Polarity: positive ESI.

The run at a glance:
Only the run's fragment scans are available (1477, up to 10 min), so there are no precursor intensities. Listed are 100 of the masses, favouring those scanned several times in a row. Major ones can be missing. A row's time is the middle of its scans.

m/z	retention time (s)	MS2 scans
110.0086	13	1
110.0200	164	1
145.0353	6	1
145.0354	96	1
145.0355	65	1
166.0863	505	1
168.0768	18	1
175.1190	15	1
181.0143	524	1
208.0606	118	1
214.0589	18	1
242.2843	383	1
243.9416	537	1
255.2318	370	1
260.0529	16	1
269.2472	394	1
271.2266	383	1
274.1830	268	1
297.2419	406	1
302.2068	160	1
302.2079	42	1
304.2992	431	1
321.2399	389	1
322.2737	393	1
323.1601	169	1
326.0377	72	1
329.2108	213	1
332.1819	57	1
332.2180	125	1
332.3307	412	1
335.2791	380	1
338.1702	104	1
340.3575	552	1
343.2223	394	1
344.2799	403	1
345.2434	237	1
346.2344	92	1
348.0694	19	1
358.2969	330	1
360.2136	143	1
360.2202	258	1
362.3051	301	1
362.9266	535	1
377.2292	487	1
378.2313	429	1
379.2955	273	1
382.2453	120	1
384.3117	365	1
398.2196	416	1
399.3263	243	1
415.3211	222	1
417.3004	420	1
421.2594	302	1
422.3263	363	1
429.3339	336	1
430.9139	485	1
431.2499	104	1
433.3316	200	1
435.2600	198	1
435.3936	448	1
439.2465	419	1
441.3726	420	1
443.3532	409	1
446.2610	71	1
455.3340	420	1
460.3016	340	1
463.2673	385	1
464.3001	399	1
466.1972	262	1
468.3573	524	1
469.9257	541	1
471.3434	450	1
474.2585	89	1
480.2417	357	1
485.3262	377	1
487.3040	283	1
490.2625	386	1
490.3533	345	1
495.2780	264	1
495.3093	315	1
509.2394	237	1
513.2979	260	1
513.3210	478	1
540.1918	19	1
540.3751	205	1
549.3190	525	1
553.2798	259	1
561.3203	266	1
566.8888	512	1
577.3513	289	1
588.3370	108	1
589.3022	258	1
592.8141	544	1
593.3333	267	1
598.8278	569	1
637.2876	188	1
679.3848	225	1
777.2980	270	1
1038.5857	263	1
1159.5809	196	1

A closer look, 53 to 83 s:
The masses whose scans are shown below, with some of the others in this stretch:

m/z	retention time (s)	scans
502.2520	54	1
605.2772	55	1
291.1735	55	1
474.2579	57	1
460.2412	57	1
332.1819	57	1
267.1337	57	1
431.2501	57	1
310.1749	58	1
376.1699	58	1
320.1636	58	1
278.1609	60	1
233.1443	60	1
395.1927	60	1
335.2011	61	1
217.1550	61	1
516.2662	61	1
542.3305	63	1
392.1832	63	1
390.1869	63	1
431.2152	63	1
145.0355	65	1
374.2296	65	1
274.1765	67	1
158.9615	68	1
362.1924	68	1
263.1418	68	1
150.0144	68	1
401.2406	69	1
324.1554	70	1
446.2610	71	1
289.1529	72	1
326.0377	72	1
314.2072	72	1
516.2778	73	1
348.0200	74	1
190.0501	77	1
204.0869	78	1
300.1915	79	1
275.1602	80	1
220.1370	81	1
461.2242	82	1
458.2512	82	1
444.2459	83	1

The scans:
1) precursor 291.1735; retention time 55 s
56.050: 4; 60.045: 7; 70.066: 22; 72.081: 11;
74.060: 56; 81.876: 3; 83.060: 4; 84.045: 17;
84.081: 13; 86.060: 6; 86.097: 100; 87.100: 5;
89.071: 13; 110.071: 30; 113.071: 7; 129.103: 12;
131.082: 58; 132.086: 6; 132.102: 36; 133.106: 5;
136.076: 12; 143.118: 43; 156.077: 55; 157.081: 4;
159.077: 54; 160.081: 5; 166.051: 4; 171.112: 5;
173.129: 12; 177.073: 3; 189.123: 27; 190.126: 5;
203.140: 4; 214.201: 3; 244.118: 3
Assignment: Small ions: 131.082 C5H11N2O2+, 86.097 C5H12N+, 84.045 C4H6NO+, 74.060 C3H8NO+, 70.066 C4H8N+. Often a marker: 86.097 (leucine or isoleucine immonium), 84.045 (glutamate or glutamine fragment), 70.066 (proline immonium); isomers are possible. Tentative formulas, best first: C13H27N2O3S+ 0.14. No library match.

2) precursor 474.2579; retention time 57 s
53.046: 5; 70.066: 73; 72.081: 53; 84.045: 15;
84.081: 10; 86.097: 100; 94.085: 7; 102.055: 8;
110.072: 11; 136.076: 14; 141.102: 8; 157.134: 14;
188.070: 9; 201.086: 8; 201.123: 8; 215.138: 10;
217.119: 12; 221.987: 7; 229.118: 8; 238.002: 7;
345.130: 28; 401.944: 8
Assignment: Assigned product ions: 86.097 C5H12N+, 70.066 C4H8N+. Likely formula C20H35N5O8 ([M+H]+, ion C20H36N5O8+).

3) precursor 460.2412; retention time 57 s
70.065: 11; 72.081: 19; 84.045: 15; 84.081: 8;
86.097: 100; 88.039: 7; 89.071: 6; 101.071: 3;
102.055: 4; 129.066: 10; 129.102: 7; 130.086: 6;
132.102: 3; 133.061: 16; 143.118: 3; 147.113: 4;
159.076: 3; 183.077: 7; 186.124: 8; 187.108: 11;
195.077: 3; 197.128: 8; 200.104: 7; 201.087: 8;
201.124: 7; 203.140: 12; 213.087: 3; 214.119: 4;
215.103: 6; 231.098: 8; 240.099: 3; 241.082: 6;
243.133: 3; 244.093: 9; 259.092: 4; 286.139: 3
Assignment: Fragments: 133.061 C4H9N2O3+, 86.097 C5H12N+, 72.081 C4H10N+. Likely formula C19H33N5O8 ([M+H]+, ion C19H34N5O8+).

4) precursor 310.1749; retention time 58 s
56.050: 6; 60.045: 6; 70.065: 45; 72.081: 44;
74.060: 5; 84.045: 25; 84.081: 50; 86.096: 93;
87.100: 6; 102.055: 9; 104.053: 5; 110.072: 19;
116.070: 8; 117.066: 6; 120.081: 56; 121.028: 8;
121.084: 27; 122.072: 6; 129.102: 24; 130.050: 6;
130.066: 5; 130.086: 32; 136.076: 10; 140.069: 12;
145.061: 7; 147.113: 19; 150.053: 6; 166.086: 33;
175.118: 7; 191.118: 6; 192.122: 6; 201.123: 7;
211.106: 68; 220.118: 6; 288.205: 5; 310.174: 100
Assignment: Peaks explained: 211.106 C8H16N2NaO3+, 120.081 C8H10N+, 86.096 C5H12N+, 84.081 C5H10N+, 72.081 C4H10N+, 70.065 C4H8N+. Likely formula C13H25N3O4 ([M+Na]+, ion C13H25N3NaO4+).

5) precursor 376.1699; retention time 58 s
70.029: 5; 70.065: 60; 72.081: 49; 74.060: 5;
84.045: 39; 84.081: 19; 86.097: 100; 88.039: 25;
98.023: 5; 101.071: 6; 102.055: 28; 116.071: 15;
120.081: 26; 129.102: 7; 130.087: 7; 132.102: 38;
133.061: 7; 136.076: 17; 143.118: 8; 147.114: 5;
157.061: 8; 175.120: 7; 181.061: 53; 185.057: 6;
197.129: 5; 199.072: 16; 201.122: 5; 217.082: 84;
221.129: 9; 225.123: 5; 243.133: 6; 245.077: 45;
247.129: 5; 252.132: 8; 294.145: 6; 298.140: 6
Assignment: Likely formula C15H25N3O8 ([M+H]+, ion C15H26N3O8+).
Structure candidates for C15H25N3O8 [M+H]+, most likely first: Asp-Glu-Ile, CCC(C)C(NC(=O)C(CCC(=O)O)NC(=O)C(N)CC(=O)O)C(=O)O (0.12) | Asp-Glu-Leu, CC(C)CC(NC(=O)C(CCC(=O)O)NC(=O)C(N)CC(=O)O)C(=O)O (0.10) | Glu-Asp-Leu, CC(C)CC(NC(=O)C(CC(=O)O)NC(=O)C(N)CCC(=O)O)C(=O)O (0.03) | none of these (0.75)

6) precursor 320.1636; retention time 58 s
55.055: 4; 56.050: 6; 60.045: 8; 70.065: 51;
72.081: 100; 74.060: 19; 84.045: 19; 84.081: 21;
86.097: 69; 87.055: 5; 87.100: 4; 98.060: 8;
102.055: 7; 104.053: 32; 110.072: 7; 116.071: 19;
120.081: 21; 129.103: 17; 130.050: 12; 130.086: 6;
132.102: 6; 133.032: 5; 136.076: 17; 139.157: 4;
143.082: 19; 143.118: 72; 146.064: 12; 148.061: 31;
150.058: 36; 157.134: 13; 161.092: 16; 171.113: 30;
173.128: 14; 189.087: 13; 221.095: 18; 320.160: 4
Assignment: Assigned ions: 143.118 C7H15N2O+, 72.081 C4H10N+. Likely formula C13H25N3O4S ([M+H]+, ion C13H26N3O4S+).
Structure candidates for C13H25N3O4S [M+H]+, most likely first: Val-Ala-Met, CSCCC(NC(=O)C(C)NC(=O)C(N)C(C)C)C(=O)O (0.28) | none of these (0.72)

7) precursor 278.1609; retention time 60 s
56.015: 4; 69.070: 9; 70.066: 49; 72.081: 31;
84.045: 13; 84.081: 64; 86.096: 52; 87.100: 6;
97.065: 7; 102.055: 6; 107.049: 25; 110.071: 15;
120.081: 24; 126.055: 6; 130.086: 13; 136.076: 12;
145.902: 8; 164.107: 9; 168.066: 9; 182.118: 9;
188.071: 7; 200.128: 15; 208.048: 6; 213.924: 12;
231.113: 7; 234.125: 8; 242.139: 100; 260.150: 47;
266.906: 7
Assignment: Losses from the precursor: H2O to 260.150, 2 H2O to 242.139. Tentative composition C12H24NO6+. This ion alone may not settle the call.

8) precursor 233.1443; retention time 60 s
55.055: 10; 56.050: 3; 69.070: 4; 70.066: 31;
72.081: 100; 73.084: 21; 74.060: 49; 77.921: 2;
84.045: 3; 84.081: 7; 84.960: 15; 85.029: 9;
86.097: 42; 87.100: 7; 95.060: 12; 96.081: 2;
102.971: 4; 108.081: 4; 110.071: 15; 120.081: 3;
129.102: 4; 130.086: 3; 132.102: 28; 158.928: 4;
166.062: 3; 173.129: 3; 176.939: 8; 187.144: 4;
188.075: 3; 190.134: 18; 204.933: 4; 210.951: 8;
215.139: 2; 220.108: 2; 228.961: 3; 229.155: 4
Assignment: Small ions: 86.097 C5H12N+, 84.081 C5H10N+, 74.060 C3H8NO+, 72.081 C4H10N+, 70.066 C4H8N+. Often a marker: 86.097 (leucine or isoleucine immonium), 70.066 (proline immonium); isomers are possible. No confident formula. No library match.

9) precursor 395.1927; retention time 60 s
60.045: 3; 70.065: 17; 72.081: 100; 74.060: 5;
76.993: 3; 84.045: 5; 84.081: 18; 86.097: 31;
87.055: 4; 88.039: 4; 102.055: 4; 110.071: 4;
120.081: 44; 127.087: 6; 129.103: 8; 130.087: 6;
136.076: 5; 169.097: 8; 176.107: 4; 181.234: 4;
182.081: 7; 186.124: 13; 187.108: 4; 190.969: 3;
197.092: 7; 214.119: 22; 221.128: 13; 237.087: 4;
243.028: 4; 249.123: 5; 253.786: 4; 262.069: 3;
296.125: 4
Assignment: Assigned ions: 120.081 C8H10N+, 86.097 C5H12N+, 72.081 C4H10N+. Tentatively Asn-Val-Tyr, CC(C)C(NC(=O)C(N)CC(N)=O)C(=O)NC(Cc1ccc(O)cc1)C(=O)O or a related isomer (C18H26N4O6, [M+H]+).

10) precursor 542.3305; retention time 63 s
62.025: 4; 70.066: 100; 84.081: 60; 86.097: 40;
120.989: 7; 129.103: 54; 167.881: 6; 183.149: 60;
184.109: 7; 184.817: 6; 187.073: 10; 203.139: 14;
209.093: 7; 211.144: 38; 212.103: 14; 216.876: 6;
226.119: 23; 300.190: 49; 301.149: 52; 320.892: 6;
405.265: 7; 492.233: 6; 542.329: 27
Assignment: Small ions: 86.097 C5H12N+, 84.081 C5H10N+, 70.066 C4H8N+. Often a marker: 86.097 (leucine or isoleucine immonium), 84.081 (lysine or pipecolate immonium), 70.066 (proline immonium); isomers are possible. No confident formula. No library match.

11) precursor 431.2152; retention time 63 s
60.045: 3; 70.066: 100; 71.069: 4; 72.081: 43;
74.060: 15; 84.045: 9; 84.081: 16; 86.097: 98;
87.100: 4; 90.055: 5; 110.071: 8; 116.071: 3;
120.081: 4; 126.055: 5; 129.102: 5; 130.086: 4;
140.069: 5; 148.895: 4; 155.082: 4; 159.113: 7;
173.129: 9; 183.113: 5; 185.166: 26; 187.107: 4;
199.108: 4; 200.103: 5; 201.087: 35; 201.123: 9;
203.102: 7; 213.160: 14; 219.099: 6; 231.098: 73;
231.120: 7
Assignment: Small ions: 86.097 C5H12N+, 84.081 C5H10N+, 74.060 C3H8NO+, 72.081 C4H10N+, 70.066 C4H8N+. Often a marker: 86.097 (leucine or isoleucine immonium), 84.081 (lysine or pipecolate immonium), 70.066 (proline immonium); isomers are possible. No confident formula. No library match.

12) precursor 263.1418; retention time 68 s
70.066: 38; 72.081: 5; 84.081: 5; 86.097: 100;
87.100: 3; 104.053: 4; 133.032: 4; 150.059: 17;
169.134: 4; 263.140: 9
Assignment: Assigned ions: 150.059 C5H12NO2S+, 133.032 C5H9O2S+, 86.097 C5H12N+, 84.081 C5H10N+, 72.081 C4H10N+, 70.066 C4H8N+. Likely formula C11H22N2O3S ([M+H]+, ion C11H23N2O3S+).
Structure candidates for C11H22N2O3S [M+H]+, most likely first: Leu-met, CSCCC(NC(=O)C(N)CC(C)C)C(=O)O (0.17) | H-Ile-Met-OH, CCC(C)C(N)C(=O)NC(CCSC)C(=O)O (0.07) | none of these (0.76)

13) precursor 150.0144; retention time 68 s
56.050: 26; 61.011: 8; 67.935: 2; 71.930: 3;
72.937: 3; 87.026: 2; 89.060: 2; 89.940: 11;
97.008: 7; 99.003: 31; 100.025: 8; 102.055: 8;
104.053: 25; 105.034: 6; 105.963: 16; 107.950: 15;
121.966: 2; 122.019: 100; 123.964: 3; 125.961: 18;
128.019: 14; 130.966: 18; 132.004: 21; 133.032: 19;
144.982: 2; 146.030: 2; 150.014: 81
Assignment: Losses from the precursor: H2O to 132.004, CO to 122.019. No confident formula. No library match.

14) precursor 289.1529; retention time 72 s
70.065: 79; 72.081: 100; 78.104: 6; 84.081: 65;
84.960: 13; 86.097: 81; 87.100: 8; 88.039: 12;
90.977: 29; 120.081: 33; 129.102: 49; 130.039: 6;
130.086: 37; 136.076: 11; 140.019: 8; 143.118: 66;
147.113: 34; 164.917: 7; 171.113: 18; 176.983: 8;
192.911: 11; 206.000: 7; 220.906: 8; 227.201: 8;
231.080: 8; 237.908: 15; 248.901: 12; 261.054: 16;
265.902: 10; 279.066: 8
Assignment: Tentatively COc1cc(CCC(=O)NCCCCN)ccc1O (C14H22N2O3, [M+Na]+). This ion alone may not settle the call.

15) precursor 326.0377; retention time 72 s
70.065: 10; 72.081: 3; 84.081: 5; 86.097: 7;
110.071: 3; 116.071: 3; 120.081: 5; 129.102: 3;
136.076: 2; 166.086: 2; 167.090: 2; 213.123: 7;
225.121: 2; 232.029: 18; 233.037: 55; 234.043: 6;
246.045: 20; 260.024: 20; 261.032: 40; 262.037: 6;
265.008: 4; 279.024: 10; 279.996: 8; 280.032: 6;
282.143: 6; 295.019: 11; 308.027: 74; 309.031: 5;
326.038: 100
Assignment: Losses from the precursor: H2O to 308.027, C2H6O to 279.996. Peaks explained: 308.027 C11H10N5O2S2+, 260.024 C10H6N5O2S+, 246.045 C10H8N5OS+, 232.029 C9H6N5OS+. Likely Urothion, CSc1c(C(O)CO)sc2nc3nc(N)[nH]c(=O)c3nc12 (C11H11N5O3S2, [M+H]+).
Structure candidates for C11H11N5O3S2 [M+H]+, most likely first: Urothion, CSc1c(C(O)CO)sc2nc3nc(N)[nH]c(=O)c3nc12 (0.77) | none of these (0.23)

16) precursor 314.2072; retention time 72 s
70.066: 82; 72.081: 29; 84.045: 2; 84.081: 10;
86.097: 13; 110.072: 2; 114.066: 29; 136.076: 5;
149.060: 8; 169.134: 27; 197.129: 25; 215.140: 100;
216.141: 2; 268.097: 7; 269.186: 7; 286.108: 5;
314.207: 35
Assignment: Assigned product ions: 215.140 C10H19N2O3+, 114.066 C4H8N3O+, 72.081 C4H10N+, 70.066 C4H8N+. Likely formula C15H27N3O4 ([M+H]+, ion C15H28N3O4+).

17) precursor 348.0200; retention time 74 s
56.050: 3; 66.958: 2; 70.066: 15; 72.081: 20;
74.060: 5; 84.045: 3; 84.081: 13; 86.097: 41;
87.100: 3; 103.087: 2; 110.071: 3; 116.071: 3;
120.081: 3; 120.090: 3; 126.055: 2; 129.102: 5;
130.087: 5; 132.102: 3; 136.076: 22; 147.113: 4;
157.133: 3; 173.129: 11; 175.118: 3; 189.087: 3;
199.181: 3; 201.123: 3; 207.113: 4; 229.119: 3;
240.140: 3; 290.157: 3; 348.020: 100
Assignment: Appears at about the same time as scan 15, and the two masses fit one molecule, C11H11N5O3S2, as [M+H]+ there and [M+Na]+ here. The ion is then C11H11N5NaO3S2+.

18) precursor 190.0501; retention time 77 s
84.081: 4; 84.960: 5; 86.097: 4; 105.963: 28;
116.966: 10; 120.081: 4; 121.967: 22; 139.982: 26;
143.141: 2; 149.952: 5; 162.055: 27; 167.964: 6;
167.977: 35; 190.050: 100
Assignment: Losses from the precursor: CO to 162.055. Composition C10H8NO3+; not identified further.

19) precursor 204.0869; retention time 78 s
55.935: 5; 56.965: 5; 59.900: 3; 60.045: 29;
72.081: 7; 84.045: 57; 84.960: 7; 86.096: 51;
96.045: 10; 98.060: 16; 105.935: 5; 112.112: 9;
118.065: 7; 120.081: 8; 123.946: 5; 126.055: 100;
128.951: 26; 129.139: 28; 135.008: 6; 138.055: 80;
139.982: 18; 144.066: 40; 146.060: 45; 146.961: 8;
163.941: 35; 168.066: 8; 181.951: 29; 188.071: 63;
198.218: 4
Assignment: Losses from the precursor: C2H4O2 to 144.066. Tentatively N-acetylglucosamine, CC(=O)NC1C(O)OC(CO)C(O)C1O or a related isomer (C8H15NO6, [M+H-H2O]+).
Structure candidates for C8H15NO6 [M+H-H2O]+, most likely first: N-acetylglucosamine, CC(=O)NC1C(O)OC(CO)C(O)C1O (0.41) | N-Acetyl-D-Mannosamine, CC(=O)NC(C=O)C(O)C(O)C(O)CO (0.04) | CC(=O)NC1C(O)C(O)OC(CO)C1O (0.03) | none of these (0.52)

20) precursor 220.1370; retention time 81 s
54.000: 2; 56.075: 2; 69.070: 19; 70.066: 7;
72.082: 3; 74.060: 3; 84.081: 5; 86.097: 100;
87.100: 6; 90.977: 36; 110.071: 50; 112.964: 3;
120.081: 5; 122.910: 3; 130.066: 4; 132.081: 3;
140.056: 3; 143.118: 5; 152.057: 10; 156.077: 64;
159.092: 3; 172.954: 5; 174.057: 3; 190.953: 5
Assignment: Small ions: 86.097 C5H12N+, 84.081 C5H10N+, 70.066 C4H8N+, 69.070 C5H9+. Often a marker: 86.097 (leucine or isoleucine immonium); isomers are possible. No confident formula. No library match.

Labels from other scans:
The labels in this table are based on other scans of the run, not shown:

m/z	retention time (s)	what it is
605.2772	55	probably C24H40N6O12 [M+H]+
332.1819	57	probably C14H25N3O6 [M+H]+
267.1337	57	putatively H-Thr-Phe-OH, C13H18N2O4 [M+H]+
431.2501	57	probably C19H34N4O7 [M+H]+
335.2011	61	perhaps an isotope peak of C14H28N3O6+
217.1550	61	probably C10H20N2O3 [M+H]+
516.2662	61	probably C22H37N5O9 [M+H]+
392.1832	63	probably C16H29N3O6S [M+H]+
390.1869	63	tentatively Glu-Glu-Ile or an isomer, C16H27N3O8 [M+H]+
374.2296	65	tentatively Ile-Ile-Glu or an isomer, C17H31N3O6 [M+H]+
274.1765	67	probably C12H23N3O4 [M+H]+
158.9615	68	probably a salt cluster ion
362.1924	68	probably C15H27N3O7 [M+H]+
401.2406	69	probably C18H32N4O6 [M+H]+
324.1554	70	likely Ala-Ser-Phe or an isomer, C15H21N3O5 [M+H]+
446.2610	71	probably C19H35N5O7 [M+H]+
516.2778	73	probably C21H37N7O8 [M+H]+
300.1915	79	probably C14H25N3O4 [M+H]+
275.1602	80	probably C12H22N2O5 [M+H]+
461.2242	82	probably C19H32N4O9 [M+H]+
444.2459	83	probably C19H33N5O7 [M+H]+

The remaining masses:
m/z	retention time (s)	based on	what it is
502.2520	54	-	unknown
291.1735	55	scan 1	unknown
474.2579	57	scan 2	probably C20H35N5O8 [M+H]+
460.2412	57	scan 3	probably C19H33N5O8 [M+H]+
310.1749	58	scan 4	probably C13H25N3O4 [M+Na]+
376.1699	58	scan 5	probably C15H25N3O8 [M+H]+
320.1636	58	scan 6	probably C13H25N3O4S [M+H]+
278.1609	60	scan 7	tentatively C12H24NO6+
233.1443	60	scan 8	unknown
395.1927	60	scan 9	tentatively Asn-Val-Tyr or an isomer, C18H26N4O6 [M+H]+
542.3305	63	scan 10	unknown
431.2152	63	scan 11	unknown
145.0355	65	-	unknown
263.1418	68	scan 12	probably C11H22N2O3S [M+H]+
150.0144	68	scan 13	unknown
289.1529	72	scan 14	tentatively COc1cc(CCC(=O)NCCCCN)ccc1O, C14H22N2O3 [M+Na]+
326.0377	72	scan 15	likely Urothion, C11H11N5O3S2 [M+H]+
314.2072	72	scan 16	probably C15H27N3O4 [M+H]+
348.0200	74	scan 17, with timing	probably [M+Na]+ of the molecule that gives 326.0377 (likely Urothion)
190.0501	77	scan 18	probably C10H8NO3+
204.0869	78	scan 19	tentatively N-acetylglucosamine or an isomer, C8H15NO6 [M+H-H2O]+
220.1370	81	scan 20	unknown
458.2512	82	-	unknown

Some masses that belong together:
- At 72 s, 2 masses probably come from one molecule, likely Urothion (C11H11N5O3S2): 326.0377 [M+H]+ and 348.0200 [M+Na]+.